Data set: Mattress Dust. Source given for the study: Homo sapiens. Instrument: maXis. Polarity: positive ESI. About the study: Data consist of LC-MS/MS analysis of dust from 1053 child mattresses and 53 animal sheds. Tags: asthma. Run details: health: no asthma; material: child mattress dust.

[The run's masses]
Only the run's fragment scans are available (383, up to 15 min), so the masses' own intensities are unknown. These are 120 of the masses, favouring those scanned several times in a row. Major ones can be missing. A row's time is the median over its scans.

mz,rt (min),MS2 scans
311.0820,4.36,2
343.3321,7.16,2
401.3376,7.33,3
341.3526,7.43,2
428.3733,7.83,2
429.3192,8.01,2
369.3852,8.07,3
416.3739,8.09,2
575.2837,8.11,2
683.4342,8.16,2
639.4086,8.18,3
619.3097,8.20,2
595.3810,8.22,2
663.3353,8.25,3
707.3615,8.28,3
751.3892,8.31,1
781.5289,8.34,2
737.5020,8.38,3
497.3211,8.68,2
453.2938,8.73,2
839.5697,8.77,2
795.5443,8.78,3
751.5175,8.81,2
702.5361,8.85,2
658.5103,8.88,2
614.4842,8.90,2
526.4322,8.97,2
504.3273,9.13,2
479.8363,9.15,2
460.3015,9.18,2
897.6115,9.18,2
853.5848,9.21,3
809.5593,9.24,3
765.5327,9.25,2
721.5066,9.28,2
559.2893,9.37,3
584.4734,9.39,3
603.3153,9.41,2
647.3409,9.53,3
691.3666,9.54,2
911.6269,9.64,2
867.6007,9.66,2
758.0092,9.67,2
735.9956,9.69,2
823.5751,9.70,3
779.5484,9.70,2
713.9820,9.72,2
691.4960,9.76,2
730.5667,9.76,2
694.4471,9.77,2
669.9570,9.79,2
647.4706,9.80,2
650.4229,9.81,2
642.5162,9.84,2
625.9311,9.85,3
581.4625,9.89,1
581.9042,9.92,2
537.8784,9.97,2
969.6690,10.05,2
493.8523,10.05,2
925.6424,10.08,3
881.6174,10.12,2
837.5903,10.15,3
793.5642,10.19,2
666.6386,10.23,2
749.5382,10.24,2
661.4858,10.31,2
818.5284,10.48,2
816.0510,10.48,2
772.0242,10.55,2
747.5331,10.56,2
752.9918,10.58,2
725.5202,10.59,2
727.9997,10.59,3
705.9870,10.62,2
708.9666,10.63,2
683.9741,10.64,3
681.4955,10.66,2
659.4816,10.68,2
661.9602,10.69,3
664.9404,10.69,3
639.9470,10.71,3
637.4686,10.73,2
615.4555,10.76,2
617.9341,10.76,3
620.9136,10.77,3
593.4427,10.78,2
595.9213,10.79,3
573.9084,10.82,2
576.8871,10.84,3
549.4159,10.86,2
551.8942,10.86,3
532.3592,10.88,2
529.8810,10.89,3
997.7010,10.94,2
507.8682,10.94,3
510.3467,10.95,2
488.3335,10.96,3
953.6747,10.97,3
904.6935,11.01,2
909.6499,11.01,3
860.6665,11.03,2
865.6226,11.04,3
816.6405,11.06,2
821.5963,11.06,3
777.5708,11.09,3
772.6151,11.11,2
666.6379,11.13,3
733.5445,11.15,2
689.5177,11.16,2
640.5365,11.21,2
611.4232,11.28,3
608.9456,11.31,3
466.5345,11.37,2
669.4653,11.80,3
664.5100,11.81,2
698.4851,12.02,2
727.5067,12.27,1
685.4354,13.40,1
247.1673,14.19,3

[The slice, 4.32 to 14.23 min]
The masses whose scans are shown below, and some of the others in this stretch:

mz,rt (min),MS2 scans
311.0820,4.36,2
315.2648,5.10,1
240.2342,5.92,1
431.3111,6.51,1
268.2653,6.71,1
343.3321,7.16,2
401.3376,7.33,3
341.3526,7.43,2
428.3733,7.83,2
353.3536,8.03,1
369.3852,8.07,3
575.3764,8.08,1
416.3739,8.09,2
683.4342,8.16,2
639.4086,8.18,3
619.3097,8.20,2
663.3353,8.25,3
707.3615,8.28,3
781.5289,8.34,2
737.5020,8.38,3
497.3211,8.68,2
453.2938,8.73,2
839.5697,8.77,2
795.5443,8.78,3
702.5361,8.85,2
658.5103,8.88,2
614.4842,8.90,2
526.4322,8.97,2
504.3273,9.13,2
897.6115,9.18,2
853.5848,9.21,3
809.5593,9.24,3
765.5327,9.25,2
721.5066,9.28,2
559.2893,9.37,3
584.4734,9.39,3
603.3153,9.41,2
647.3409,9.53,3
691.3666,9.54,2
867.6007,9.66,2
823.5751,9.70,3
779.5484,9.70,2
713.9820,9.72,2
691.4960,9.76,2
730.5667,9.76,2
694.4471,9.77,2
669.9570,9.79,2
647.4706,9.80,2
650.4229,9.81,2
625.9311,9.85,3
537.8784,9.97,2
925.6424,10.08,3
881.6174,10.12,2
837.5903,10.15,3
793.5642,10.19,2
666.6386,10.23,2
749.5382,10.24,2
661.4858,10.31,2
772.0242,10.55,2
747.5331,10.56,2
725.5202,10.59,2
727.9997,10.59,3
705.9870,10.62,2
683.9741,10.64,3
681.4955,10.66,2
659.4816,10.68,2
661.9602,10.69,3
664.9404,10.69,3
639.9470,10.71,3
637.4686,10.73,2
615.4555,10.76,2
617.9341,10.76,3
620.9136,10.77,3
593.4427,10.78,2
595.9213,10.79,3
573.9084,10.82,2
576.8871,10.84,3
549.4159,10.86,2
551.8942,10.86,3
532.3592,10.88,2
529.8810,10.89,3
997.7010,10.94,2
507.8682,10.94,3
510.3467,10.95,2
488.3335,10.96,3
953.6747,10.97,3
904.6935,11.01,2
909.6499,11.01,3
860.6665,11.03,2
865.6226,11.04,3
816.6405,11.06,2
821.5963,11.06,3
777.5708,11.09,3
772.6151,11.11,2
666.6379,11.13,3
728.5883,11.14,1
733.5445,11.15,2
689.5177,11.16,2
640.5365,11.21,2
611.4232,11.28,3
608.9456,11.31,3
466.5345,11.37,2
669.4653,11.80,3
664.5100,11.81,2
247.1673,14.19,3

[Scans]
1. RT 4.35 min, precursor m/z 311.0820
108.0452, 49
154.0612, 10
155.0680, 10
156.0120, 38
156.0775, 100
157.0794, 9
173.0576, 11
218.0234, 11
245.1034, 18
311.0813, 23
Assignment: Likely Sulfadimethoxine, COc1cc(NS(=O)(=O)c2ccc(N)cc2)nc(OC)n1 (C12H14N4O4S, [M+H]+). (p = 0.79). Likely class: Benzene and substituted derivatives.
Candidates for C12H14N4O4S [M+H]+, with the chance of each: Sulfadimethoxine, COc1cc(NS(=O)(=O)c2ccc(N)cc2)nc(OC)n1 (0.79); sulphamoprine, COc1cc(OC)nc(NS(=O)(=O)c2ccc(N)cc2)n1 (0.09); Sulfadoxine, COc1ncnc(NS(=O)(=O)c2ccc(N)cc2)c1OC (0.05); none of these (0.07)

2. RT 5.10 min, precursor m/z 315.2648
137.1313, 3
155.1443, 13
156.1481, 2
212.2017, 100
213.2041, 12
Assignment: [M+H]+ of C17H34N2O3; best candidate, uncertain: 2-[3-(decanoylamino)propyl-dimethylazaniumyl]acetate, CCCCCCCCCC(=O)NCCC[N+](C)(C)CC(=O)[O-]. (p = 0.54).
Candidates for C17H34N2O3 [M+H]+, with the chance of each: 2-[3-(decanoylamino)propyl-dimethylazaniumyl]acetate, CCCCCCCCCC(=O)NCCC[N+](C)(C)CC(=O)[O-] (0.54); none of these (0.46)

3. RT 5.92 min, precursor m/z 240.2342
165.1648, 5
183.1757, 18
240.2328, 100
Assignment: Best ion formula, uncertain: C15H30NO+. A better scan would help confirm this. (p = 0.85)

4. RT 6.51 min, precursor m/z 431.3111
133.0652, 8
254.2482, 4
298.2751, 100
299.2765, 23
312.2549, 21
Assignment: Tentatively CCCCCCCCCCCCCC(=O)N(CCO)CCN(CC(=O)O)CC(=O)O or a related isomer (C22H42N2O6, [M+H]+). (p = 0.67) Likely class: Carboxylic acids and derivatives.

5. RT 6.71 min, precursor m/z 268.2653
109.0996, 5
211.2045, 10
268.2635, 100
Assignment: Fragment formulas: 211.2045 C14H27O+, 109.0996 C8H13+. Best ion formula, uncertain: C17H34NO+. (p = 0.58)

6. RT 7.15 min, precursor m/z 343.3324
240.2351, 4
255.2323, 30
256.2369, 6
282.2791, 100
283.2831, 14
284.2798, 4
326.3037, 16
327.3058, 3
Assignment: Assigned ions: 326.3037 C20H40NO2+, 282.2791 C18H36NO+, 255.2323 C16H31O2+. Ion C20H43N2O2+, likely [M+H]+ of C20H42N2O2; structure open. (p = 0.99)

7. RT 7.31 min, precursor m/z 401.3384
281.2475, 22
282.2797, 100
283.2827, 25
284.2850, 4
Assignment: Tentatively CCCCCCCCCCCCCCCC(=O)NCCN(CCO)CC(=O)O or a related isomer (C22H44N2O4, [M+H]+). (p = 0.62) Likely class: Carboxylic acids and derivatives.

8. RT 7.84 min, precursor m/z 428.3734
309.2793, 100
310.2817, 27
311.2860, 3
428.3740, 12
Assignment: Tentatively CCCCCCCCC=CCCCCCCCC(=O)OCC[N+](C)(CCO)CCO or a related isomer (C25H50NO4, [M]+). (p = 0.59)

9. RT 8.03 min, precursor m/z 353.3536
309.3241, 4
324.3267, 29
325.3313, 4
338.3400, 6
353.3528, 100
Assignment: Peaks explained: 324.3267 C21H42NO+, 309.3241 C20H41N2+. Ion C22H45N2O+, likely [M+H]+ of C22H44N2O; structure open. (p = 0.78).
Candidates, with the chance of each: 2-(2-heptadecyl-4,5-dihydroimidazol-1-yl)ethanol, CCCCCCCCCCCCCCCCCC1=NCCN1CCO as [M+H]+ (0.43); CCCCCCCCCCCCCCCC1=NCC[N+]1(CC)CCO as [M]+ (0.04); none of these (0.53)

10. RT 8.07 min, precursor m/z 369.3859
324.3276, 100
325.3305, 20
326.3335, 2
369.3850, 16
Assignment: Best ion formula, uncertain: C23H49N2O+. (p = 0.80).
Candidates for C23H48N2O [M+H]+, with the chance of each: Stearamidopropyl dimethylamine, CCCCCCCCCCCCCCCCCC(=O)NCCCN(C)C (0.33); N-[3-(dimethylamino)propyl]-16-methylheptadecanamide, CC(C)CCCCCCCCCCCCCCC(=O)NCCCN(C)C (0.16); N-[1-(dimethylamino)propan-2-yl]octadecanamide, CCCCCCCCCCCCCCCCCC(=O)NC(C)CN(C)C (0.03); none of these (0.48)

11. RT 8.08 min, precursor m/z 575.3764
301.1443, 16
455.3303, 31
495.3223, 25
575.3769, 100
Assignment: Ion formula C28H56NaO10+; adduct and structure open. This ion alone may not settle the call.

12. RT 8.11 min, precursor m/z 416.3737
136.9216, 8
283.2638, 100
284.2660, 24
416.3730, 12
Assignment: Best ion formula, uncertain: C24H50NO4+. (p = 0.73) Likely class: Fatty Acyls.

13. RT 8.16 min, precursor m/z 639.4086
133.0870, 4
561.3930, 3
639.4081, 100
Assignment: Likely Nonoxynol-9, CCCCCCCCCc1ccc(OCCOCCOCCOCCOCCOCCOCCOCCOCCO)cc1 (C33H60O10, [M+Na]+). (p = 0.77).
Candidates for C33H60O10 [M+Na]+, with the chance of each: Nonoxynol-9, CCCCCCCCCc1ccc(OCCOCCOCCOCCOCCOCCOCCOCCOCCO)cc1 (0.77); none of these (0.23)

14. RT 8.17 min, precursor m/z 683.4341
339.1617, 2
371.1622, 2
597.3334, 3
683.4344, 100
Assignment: [M+H]+ of C37H62O11; best candidate, uncertain: Dereplicator Identification - 26-deoxylaidlomycin, CCC(=O)OC(C(C)C(=O)O)C(C)C1OC2(CCC(C)(C3CCC(C)(C4OC(C5OC(C)(O)C(C)CC5C)CC4C)O3)O2)CC(O)C1C. A better scan would help confirm this. (p = 0.60).
Candidates for C37H62O11 [M+H]+, with the chance of each: Dereplicator Identification - 26-deoxylaidlomycin, CCC(=O)OC(C(C)C(=O)O)C(C)C1OC2(CCC(C)(C3CCC(C)(C4OC(C5OC(C)(O)C(C)CC5C)CC4C)O3)O2)CC(O)C1C (0.60); CCC(=O)OC(C(C)C(=O)O)C(C)C1OC2(CCC1C)CCC(C)(C1CCC(C)(C3OC(C4OC(O)(CO)C(C)CC4C)CC3C)O1)O2 (in silico) (0.03); none of these (0.37)

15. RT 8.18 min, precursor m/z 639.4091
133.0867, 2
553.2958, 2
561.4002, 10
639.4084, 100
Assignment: [M+Na]+ of C33H60O10; best candidate, uncertain: Nonoxynol-9, CCCCCCCCCc1ccc(OCCOCCOCCOCCOCCOCCOCCOCCOCCO)cc1. (p = 0.60).
Candidates for C33H60O10 [M+Na]+, with the chance of each: Nonoxynol-9, CCCCCCCCCc1ccc(OCCOCCOCCOCCOCCOCCOCCOCCOCCO)cc1 (0.60); none of these (0.40)

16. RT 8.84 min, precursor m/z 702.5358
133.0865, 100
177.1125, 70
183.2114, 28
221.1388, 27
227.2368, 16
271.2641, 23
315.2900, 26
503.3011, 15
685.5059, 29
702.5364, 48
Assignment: Peaks explained: 685.5059 C35H73O12+, 503.3011 C22H47O12+, 315.2900 C19H39O3+, 271.2641 C17H35O2+, 227.2368 C15H31O+, 183.2114 C13H27+. Ion C35H76NO12+, likely [M+NH4]+ of C35H72O12; structure open. (p = 0.80). Likely class: Organooxygen compounds.
Candidates for C35H72O12 [M+NH4]+, with the chance of each: CCCCCCCCCCCCCOCCOCCOCCOCCOCCOCCOCCOCCOCCOCCOCCO (0.32); CC(C)CCCCCCCCCCOCCOCCOCCOCCOCCOCCOCCOCCOCCOCCOCCO (0.04); none of these (0.64)

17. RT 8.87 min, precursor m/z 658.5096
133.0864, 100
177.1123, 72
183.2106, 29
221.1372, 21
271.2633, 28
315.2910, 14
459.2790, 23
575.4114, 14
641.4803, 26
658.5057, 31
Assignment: Peaks explained: 641.4803 C33H69O11+, 459.2790 C20H43O11+, 271.2633 C17H35O2+, 183.2106 C13H27+. Tentatively C13-Alcohol-10-ethoxylate, CCCCCCCCCCCCCOCCOCCOCCOCCOCCOCCOCCOCCOCCOCCO or a related isomer (C33H68O11, [M+NH4]+). (p = 0.52). Likely class: Organooxygen compounds.
Candidates for C33H68O11 [M+NH4]+, with the chance of each: C13-Alcohol-10-ethoxylate, CCCCCCCCCCCCCOCCOCCOCCOCCOCCOCCOCCOCCOCCOCCO (0.41); CC(C)CCCCCCCCCCOCCOCCOCCOCCOCCOCCOCCOCCOCCOCCO (0.04); none of these (0.55)

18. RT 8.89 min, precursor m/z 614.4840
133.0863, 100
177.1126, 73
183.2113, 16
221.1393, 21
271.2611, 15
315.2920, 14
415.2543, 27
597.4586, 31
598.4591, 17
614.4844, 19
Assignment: Tentatively CCCCCCCCCCCCCOCCOCCOCCOCCOCCOCCOCCOCCOCCO or a related isomer (C31H64O10, [M+NH4]+). (p = 0.51). Likely class: Organooxygen compounds.
Candidates for C31H64O10 [M+NH4]+, with the chance of each: CCCCCCCCCCCCCOCCOCCOCCOCCOCCOCCOCCOCCOCCO (0.37); CC(C)CCCCCCCCCCOCCOCCOCCOCCOCCOCCOCCOCCOCCO (0.06); CCCCCCCCCCC(C)COCCOCCOCCOCCOCCOCCOCCOCCOCCO (0.04); none of these (0.53)

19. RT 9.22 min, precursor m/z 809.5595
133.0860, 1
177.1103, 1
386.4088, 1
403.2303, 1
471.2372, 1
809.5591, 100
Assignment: Ion C40H82NaO14+, likely [M+Na]+ of C40H82O14; structure open. (p = 0.88) Likely class: Organooxygen compounds. This ion alone may not settle the call.

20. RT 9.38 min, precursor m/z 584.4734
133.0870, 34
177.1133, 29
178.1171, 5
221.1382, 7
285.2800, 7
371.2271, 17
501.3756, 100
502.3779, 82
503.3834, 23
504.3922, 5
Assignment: Peaks explained: 504.3922 C27H54NO7+, 371.2271 C16H35O9+, 285.2800 C18H37O2+. Ion formula C30H66NO9+; adduct and structure open. Much of the strong signal is not assigned to this ion.

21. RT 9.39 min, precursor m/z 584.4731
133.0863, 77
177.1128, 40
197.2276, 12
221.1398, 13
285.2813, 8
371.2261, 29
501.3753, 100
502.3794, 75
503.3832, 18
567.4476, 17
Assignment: Assigned ions: 567.4476 C30H63O9+, 371.2261 C16H35O9+, 197.2276 C14H29+. Ion formula C30H66NO9+; adduct and structure open.

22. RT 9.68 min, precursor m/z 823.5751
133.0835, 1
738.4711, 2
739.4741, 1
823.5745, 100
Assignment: Ion C41H84NaO14+, likely [M+Na]+ of C41H84O14; structure open. (p = 0.83) Likely class: Organooxygen compounds. This ion alone may not settle the call.

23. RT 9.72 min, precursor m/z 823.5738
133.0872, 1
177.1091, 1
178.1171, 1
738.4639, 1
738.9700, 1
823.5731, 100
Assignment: Best ion formula, uncertain: C41H84NaO14+. This ion alone may not settle the call.

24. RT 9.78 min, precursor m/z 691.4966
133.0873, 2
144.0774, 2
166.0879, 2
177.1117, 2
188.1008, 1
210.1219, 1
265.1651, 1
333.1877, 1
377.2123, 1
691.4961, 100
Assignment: Ion C35H72NaO11+, likely [M+Na]+ of C35H72O11; structure open. (p = 0.78).
Candidates for C35H72O11 [M+Na]+, with the chance of each: CCCCCCCCCCCCCCCOCCOCCOCCOCCOCCOCCOCCOCCOCCOCCO (0.45); CCCCCCCCCCCCCOCCOCCOCCOCCOCCOCCOCCOCCOCCOCCOCC (0.09); CCCCCCCCCCCCOCC(C)OCC(C)OCC(C)OCCOCCOCCOCCOCCOCCOCCO (0.05); none of these (0.41)

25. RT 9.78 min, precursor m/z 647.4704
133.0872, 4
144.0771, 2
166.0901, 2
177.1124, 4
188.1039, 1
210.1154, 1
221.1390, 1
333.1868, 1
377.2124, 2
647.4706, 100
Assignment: Ion C33H68NaO10+, likely [M+Na]+ of C33H68O10; structure open. (p = 0.76).
Candidates for C33H68O10 [M+Na]+, with the chance of each: CCCCCCCCCCCCCCCOCCOCCOCCOCCOCCOCCOCCOCCOCCO (0.39); CCCCCCCCCCCCCOCCOCCOCCOCCOCCOCCOCCOCCOCCOCC (0.12); CCCCCCCCCCCCOCC(C)OCC(C)OCC(C)OCCOCCOCCOCCOCCOCCO (0.05); none of these (0.44)

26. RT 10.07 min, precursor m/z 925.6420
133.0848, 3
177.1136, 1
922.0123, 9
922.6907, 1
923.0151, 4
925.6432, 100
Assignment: Best ion formula, uncertain: C46H94NaO16+. This ion alone may not settle the call.

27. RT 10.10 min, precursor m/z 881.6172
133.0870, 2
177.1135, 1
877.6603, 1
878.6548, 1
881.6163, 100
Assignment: Tentatively CCCCCCCCCCCCCCCCOCCOCCOCCOCCOCCOCCOCCOCCOCCOCCOCCOCCOCCOCCO or a related isomer (C44H90O15, [M+Na]+). This ion alone may not settle the call. (p = 0.50)

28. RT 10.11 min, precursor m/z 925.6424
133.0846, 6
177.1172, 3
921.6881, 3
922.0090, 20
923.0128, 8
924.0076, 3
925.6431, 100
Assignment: Best ion formula, uncertain: C46H94NaO16+. This ion alone may not settle the call.

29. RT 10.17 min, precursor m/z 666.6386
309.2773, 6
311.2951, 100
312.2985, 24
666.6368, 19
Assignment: Best ion formula, uncertain: C42H84NO4+. (p = 0.64)

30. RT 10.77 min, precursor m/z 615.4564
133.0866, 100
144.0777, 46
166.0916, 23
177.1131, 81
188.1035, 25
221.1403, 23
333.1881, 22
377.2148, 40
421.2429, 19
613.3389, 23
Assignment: Best ion formula, uncertain: C36H64NaO6+. A better scan would help confirm this. (p = 0.66)

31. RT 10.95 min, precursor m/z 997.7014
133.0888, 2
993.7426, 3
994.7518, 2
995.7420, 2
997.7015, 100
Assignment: Best ion formula, uncertain: C50H102NaO17+. This ion alone may not settle the call.

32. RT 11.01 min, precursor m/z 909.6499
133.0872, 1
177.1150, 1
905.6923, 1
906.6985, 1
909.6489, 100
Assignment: Best ion formula, uncertain: C46H94NaO15+. This ion alone may not settle the call.

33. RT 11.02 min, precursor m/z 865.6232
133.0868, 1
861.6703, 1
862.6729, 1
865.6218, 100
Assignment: Best ion formula, uncertain: C44H90NaO14+. This ion alone may not settle the call.

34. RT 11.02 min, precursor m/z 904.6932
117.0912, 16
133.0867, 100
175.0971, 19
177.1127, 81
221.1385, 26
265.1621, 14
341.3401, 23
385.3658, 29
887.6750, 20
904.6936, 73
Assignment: Fragment formulas: 887.6750 C46H95O15+, 385.3658 C24H49O3+, 341.3401 C22H45O2+, 175.0971 C8H15O4+. Tentatively CCCCCCCCCCCCCCCCCCOCCOCCOCCOCCOCCOCCOCCOCCOCCOCCOCCOCCOCCOCCO or a related isomer (C46H94O15, [M+NH4]+). (p = 0.50).
Candidates for C46H94O15 [M+NH4]+, with the chance of each: CCCCCCCCCCCCCCCCCCOCCOCCOCCOCCOCCOCCOCCOCCOCCOCCOCCOCCOCCOCCO (0.35); none of these (0.65)

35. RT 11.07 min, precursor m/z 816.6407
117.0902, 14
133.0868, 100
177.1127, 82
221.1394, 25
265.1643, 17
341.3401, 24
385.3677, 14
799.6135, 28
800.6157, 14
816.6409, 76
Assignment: Assigned ions: 799.6135 C42H87O13+, 341.3401 C22H45O2+, 265.1643 C12H25O6+. Tentatively CCCCCCCCCCCCCCCCCCOCCOCCOCCOCCOCCOCCOCCOCCOCCOCCOCCOCCO or a related isomer (C42H86O13, [M+NH4]+). (p = 0.52).
Candidates for C42H86O13 [M+NH4]+, with the chance of each: CCCCCCCCCCCCCCCCCCOCCOCCOCCOCCOCCOCCOCCOCCOCCOCCOCCOCCO (0.40); CC(CCC(COCCOCCOCCOCCOCCOCCOCCOCCOCCOCCOCCOCCO)C(C)CC(C)(C)C)CC(C)(C)C (0.03); none of these (0.57)

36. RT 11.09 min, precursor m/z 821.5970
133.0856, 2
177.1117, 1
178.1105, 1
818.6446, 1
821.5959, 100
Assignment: Appears at about the same time as scan 35, and the two masses fit one molecule, C42H86O13, as [M+NH4]+ there and [M+Na]+ here. So this ion is probably C42H86NaO13+.
Candidates for C42H86O13 [M+Na]+, with the chance of each: CCCCCCCCCCCCCCCCCCOCCOCCOCCOCCOCCOCCOCCOCCOCCOCCOCCOCCO (0.22); CCCCCCCCCCCCOCC(C)OCC(C)OCC(C)OCC(C)OCC(C)OCC(C)OCCOCCOCCOCCOCCOCCO (0.13); none of these (0.65)

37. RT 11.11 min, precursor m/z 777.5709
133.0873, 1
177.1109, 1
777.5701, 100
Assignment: Ion C40H82NaO12+, likely [M+Na]+ of C40H82O12; structure open. (p = 0.91) Likely class: Organooxygen compounds. This ion alone may not settle the call.

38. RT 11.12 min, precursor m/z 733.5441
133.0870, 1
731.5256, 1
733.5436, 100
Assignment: Best ion formula, uncertain: C38H78NaO11+. A better scan would help confirm this.

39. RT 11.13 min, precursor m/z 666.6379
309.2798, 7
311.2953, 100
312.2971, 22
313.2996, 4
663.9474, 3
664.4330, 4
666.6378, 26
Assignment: Assigned product ions: 311.2953 C20H39O2+, 309.2798 C20H37O2+. Best ion formula, uncertain: C42H84NO4+. (p = 0.64)

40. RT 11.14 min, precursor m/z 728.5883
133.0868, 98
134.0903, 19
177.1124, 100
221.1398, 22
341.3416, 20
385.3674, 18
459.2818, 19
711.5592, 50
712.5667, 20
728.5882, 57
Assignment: Tentatively CCCCCCCCCCCCCCCCCCOCCOCCOCCOCCOCCOCCOCCOCCOCCOCCO or a related isomer (C38H78O11, [M+NH4]+). (p = 0.52). Likely class: Organooxygen compounds.
Candidates for C38H78O11 [M+NH4]+, with the chance of each: CCCCCCCCCCCCCCCCCCOCCOCCOCCOCCOCCOCCOCCOCCOCCOCCO (0.38); none of these (0.62)

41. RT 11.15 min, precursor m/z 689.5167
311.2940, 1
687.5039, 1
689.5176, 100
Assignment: Ion formula C36H74NaO10+; adduct and structure open. This ion alone may not settle the call.

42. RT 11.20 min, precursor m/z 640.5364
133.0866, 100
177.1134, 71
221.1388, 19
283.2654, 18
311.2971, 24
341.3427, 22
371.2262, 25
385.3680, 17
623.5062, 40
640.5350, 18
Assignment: Tentatively CCCCCCCCCCCCCCCCCCOCCOCCOCCOCCOCCOCCOCCOCCO or a related isomer (C34H70O9, [M+NH4]+). (p = 0.51)

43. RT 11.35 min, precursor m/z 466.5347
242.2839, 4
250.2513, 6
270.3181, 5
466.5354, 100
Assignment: Peaks explained: 270.3181 C18H40N+, 242.2839 C16H36N+. Ion formula C32H68N+; adduct and structure open. (p = 0.96) Likely class: Organonitrogen compounds.

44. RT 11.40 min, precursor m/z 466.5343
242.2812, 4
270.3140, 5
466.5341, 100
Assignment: Ion formula C32H68N+; adduct and structure open. A better scan would help confirm this. (p = 0.94)

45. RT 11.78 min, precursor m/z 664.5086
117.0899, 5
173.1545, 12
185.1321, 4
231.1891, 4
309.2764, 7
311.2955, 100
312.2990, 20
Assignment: Tentative formulas, best first: C39H71NO5P+ 0.09.

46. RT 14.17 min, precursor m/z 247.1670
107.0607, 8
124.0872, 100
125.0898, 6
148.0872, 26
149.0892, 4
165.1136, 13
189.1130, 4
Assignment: Peaks explained: 165.1136 C8H13N4+, 148.0872 C8H10N3+, 124.0872 C6H10N3+, 107.0607 C6H7N2+. Best ion formula, uncertain: C12H19N6+. (p = 0.74)

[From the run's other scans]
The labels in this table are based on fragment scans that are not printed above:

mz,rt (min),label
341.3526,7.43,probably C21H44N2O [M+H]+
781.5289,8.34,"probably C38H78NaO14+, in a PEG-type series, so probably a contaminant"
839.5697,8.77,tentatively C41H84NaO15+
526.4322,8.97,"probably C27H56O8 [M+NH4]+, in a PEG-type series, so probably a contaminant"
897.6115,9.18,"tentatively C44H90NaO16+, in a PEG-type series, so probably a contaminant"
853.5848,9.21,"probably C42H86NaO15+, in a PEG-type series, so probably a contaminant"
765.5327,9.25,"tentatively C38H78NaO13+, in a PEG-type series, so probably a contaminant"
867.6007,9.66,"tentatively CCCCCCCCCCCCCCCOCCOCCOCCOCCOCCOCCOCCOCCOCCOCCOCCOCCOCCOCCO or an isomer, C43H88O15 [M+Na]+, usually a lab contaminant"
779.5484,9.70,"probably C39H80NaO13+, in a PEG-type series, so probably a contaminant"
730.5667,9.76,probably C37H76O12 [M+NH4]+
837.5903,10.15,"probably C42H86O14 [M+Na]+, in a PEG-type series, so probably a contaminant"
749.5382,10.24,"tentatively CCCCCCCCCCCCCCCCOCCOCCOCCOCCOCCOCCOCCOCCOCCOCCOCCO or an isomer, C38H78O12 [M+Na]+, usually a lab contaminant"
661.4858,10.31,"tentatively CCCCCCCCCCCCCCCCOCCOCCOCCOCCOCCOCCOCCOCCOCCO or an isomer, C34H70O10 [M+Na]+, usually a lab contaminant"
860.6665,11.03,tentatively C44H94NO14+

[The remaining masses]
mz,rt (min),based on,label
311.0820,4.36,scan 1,"likely Sulfadimethoxine, C12H14N4O4S [M+H]+, often an added standard"
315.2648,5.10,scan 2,"tentatively 2-[3-(decanoylamino)propyl-dimethylazaniumyl]acetate, C17H34N2O3 [M+H]+, usually a lab contaminant"
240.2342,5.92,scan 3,tentatively C15H30NO+
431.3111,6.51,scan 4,"tentatively CCCCCCCCCCCCCC(=O)N(CCO)CCN(CC(=O)O)CC(=O)O or an isomer, C22H42N2O6 [M+H]+, usually a lab contaminant"
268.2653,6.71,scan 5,tentatively C17H34NO+
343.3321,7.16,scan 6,probably C20H42N2O2 [M+H]+
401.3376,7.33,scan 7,"tentatively CCCCCCCCCCCCCCCC(=O)NCCN(CCO)CC(=O)O or an isomer, C22H44N2O4 [M+H]+, usually a lab contaminant"
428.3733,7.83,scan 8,"tentatively CCCCCCCCC=CCCCCCCCC(=O)OCC[N+](C)(CCO)CCO or an isomer, C25H50NO4 [M]+, usually a lab contaminant"
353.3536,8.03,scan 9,probably C22H44N2O [M+H]+
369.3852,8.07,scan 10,tentatively C23H49N2O+
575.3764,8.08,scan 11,probably C28H56NaO10+
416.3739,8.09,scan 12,tentatively C24H50NO4+
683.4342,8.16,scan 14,"tentatively Dereplicator Identification - 26-deoxylaidlomycin, C37H62O11 [M+H]+, though it lies in a PEG-type series"
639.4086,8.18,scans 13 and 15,"likely Nonoxynol-9, C33H60O10 [M+Na]+, usually a lab contaminant"
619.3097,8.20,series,"probably a PEG-type polymer or detergent, in a series with steps of C2H4O"
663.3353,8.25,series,"probably a PEG-type polymer or detergent, in a series with steps of C2H4O"
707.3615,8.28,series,"probably a PEG-type polymer or detergent, in a series with steps of C2H4O"
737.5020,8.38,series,"probably a PEG-type polymer or detergent, in a series with steps of C2H4O"
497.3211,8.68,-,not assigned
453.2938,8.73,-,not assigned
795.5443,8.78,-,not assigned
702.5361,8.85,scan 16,"probably C35H72O12 [M+NH4]+, in a PEG-type series, so probably a contaminant"
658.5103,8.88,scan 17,"tentatively C13-Alcohol-10-ethoxylate or an isomer, C33H68O11 [M+NH4]+, usually a lab contaminant"
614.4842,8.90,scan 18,"tentatively CCCCCCCCCCCCCOCCOCCOCCOCCOCCOCCOCCOCCOCCO or an isomer, C31H64O10 [M+NH4]+, usually a lab contaminant"
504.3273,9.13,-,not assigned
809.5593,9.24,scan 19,"probably C40H82O14 [M+Na]+, in a PEG-type series, so probably a contaminant"
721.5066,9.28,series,"probably a PEG-type polymer or detergent, in a series with steps of C2H4O"
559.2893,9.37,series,"probably a PEG-type polymer or detergent, in a series with steps of C2H4O"
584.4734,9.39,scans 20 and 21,probably C30H66NO9+ (the spectrum may be mixed)
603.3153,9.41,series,"probably a PEG-type polymer or detergent, in a series with steps of C2H4O"
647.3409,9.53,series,"probably a PEG-type polymer or detergent, in a series with steps of C2H4O"
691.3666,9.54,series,"probably a PEG-type polymer or detergent, in a series with steps of C2H4O"
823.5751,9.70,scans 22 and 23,"probably C41H84O14 [M+Na]+, in a PEG-type series, so probably a contaminant"
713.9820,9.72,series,"probably a PEG-type polymer or detergent, in a series with steps of C2H4O"
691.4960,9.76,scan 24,"probably C35H72O11 [M+Na]+, in a PEG-type series, so probably a contaminant"
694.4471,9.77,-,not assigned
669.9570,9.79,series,"probably a PEG-type polymer or detergent, in a series with steps of C2H4O"
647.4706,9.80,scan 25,"probably C33H68O10 [M+Na]+, in a PEG-type series, so probably a contaminant"
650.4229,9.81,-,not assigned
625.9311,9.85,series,"probably a PEG-type polymer or detergent, in a series with steps of C2H4O"
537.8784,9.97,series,"probably a PEG-type polymer or detergent, in a series with steps of C2H4O"
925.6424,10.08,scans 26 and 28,"tentatively C46H94NaO16+, in a PEG-type series, so probably a contaminant"
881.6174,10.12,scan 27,"tentatively CCCCCCCCCCCCCCCCOCCOCCOCCOCCOCCOCCOCCOCCOCCOCCOCCOCCOCCOCCO or an isomer, C44H90O15 [M+Na]+, usually a lab contaminant"
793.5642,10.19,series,"probably a PEG-type polymer or detergent, in a series with steps of C2H4O"
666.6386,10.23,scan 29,tentatively C42H84NO4+
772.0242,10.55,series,"probably a PEG-type polymer or detergent, in a series with steps of C2H4O"
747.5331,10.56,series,"probably a PEG-type polymer or detergent, in a series with steps of C2H4O"
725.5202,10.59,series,"probably a PEG-type polymer or detergent, in a series with steps of C2H4O"
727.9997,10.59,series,"probably a PEG-type polymer or detergent, in a series with steps of C2H4O"
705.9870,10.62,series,"probably a PEG-type polymer or detergent, in a series with steps of C2H4O"
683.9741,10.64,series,"probably a PEG-type polymer or detergent, in a series with steps of C2H4O"
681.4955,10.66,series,"probably a PEG-type polymer or detergent, in a series with steps of C2H4O"
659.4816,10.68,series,"probably a PEG-type polymer or detergent, in a series with steps of C2H4O"
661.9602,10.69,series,"probably a PEG-type polymer or detergent, in a series with steps of C2H4O"
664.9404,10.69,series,"probably a PEG-type polymer or detergent, in a series with steps of C2H4O"
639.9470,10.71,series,"probably a PEG-type polymer or detergent, in a series with steps of C2H4O"
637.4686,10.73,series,"probably a PEG-type polymer or detergent, in a series with steps of C2H4O"
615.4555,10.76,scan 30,"tentatively C36H64NaO6+, in a PEG-type series, so probably a contaminant"
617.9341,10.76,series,"probably a PEG-type polymer or detergent, in a series with steps of C2H4O"
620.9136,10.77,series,"probably a PEG-type polymer or detergent, in a series with steps of C2H4O"
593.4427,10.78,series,"probably a PEG-type polymer or detergent, in a series with steps of C2H4O"
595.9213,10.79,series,"probably a PEG-type polymer or detergent, in a series with steps of C2H4O"
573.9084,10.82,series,"probably a PEG-type polymer or detergent, in a series with steps of C2H4O"
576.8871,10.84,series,"probably a PEG-type polymer or detergent, in a series with steps of C2H4O"
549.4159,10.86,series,"probably a PEG-type polymer or detergent, in a series with steps of C2H4O"
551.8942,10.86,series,"probably a PEG-type polymer or detergent, in a series with steps of C2H4O"
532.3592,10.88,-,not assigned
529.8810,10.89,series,"probably a PEG-type polymer or detergent, in a series with steps of C2H4O"
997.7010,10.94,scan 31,"tentatively C50H102NaO17+, in a PEG-type series, so probably a contaminant"
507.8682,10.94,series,"probably a PEG-type polymer or detergent, in a series with steps of C2H4O"
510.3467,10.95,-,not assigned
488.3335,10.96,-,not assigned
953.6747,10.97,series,"probably a PEG-type polymer or detergent, in a series with steps of C2H4O"
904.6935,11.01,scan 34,"tentatively CCCCCCCCCCCCCCCCCCOCCOCCOCCOCCOCCOCCOCCOCCOCCOCCOCCOCCOCCOCCO or an isomer, C46H94O15 [M+NH4]+, usually a lab contaminant"
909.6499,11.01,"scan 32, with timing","probably [M+Na]+ of the molecule that gives 904.6935 (C46H94O15), usually a lab contaminant"
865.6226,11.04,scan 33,"tentatively C44H90NaO14+, in a PEG-type series, so probably a contaminant"
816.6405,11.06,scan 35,"tentatively CCCCCCCCCCCCCCCCCCOCCOCCOCCOCCOCCOCCOCCOCCOCCOCCOCCOCCO or an isomer, C42H86O13 [M+NH4]+, usually a lab contaminant"
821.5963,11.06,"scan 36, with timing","probably [M+Na]+ of the molecule that gives 816.6405 (C42H86O13), usually a lab contaminant"
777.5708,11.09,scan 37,"probably C40H82O12 [M+Na]+, in a PEG-type series, so probably a contaminant"
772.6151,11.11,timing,"probably [M+NH4]+ of the molecule that gives 777.5708 (C40H82O12), in a PEG-type series, so probably a contaminant"
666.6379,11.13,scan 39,tentatively C42H84NO4+
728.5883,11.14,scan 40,"tentatively CCCCCCCCCCCCCCCCCCOCCOCCOCCOCCOCCOCCOCCOCCOCCOCCO or an isomer, C38H78O11 [M+NH4]+, usually a lab contaminant"
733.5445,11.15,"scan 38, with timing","probably [M+Na]+ of the molecule that gives 728.5883 (C38H78O11), usually a lab contaminant"
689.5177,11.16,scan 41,"probably C36H74NaO10+, in a PEG-type series, so probably a contaminant"
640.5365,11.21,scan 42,"tentatively CCCCCCCCCCCCCCCCCCOCCOCCOCCOCCOCCOCCOCCOCCO or an isomer, C34H70O9 [M+NH4]+, usually a lab contaminant"
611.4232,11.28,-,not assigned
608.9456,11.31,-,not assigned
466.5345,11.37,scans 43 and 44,C32H68N+
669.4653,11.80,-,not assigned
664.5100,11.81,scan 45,not assigned
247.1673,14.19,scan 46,tentatively C12H19N6+

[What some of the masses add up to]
- At 11.01 min, 2 masses probably come from one molecule, tentatively CCCCCCCCCCCCCCCCCCOCCOCCOCCOCCOCCOCCOCCOCCOCCOCCOCCOCCOCCOCCO or an isomer (C46H94O15), usually a lab contaminant: 904.6935 [M+NH4]+ and 909.6499 [M+Na]+.
- At 11.06 min, 2 masses probably come from one molecule, tentatively CCCCCCCCCCCCCCCCCCOCCOCCOCCOCCOCCOCCOCCOCCOCCOCCOCCOCCO or an isomer (C42H86O13), usually a lab contaminant: 816.6405 [M+NH4]+ and 821.5963 [M+Na]+.
- At 11.09 min, 2 masses probably come from one molecule, C40H82O12, in a PEG-type series, so probably a contaminant: 777.5708 [M+Na]+ and 772.6151 [M+NH4]+.
- At 11.14 min, 2 masses probably come from one molecule, tentatively CCCCCCCCCCCCCCCCCCOCCOCCOCCOCCOCCOCCOCCOCCOCCOCCO or an isomer (C38H78O11), usually a lab contaminant: 728.5883 [M+NH4]+ and 733.5445 [M+Na]+.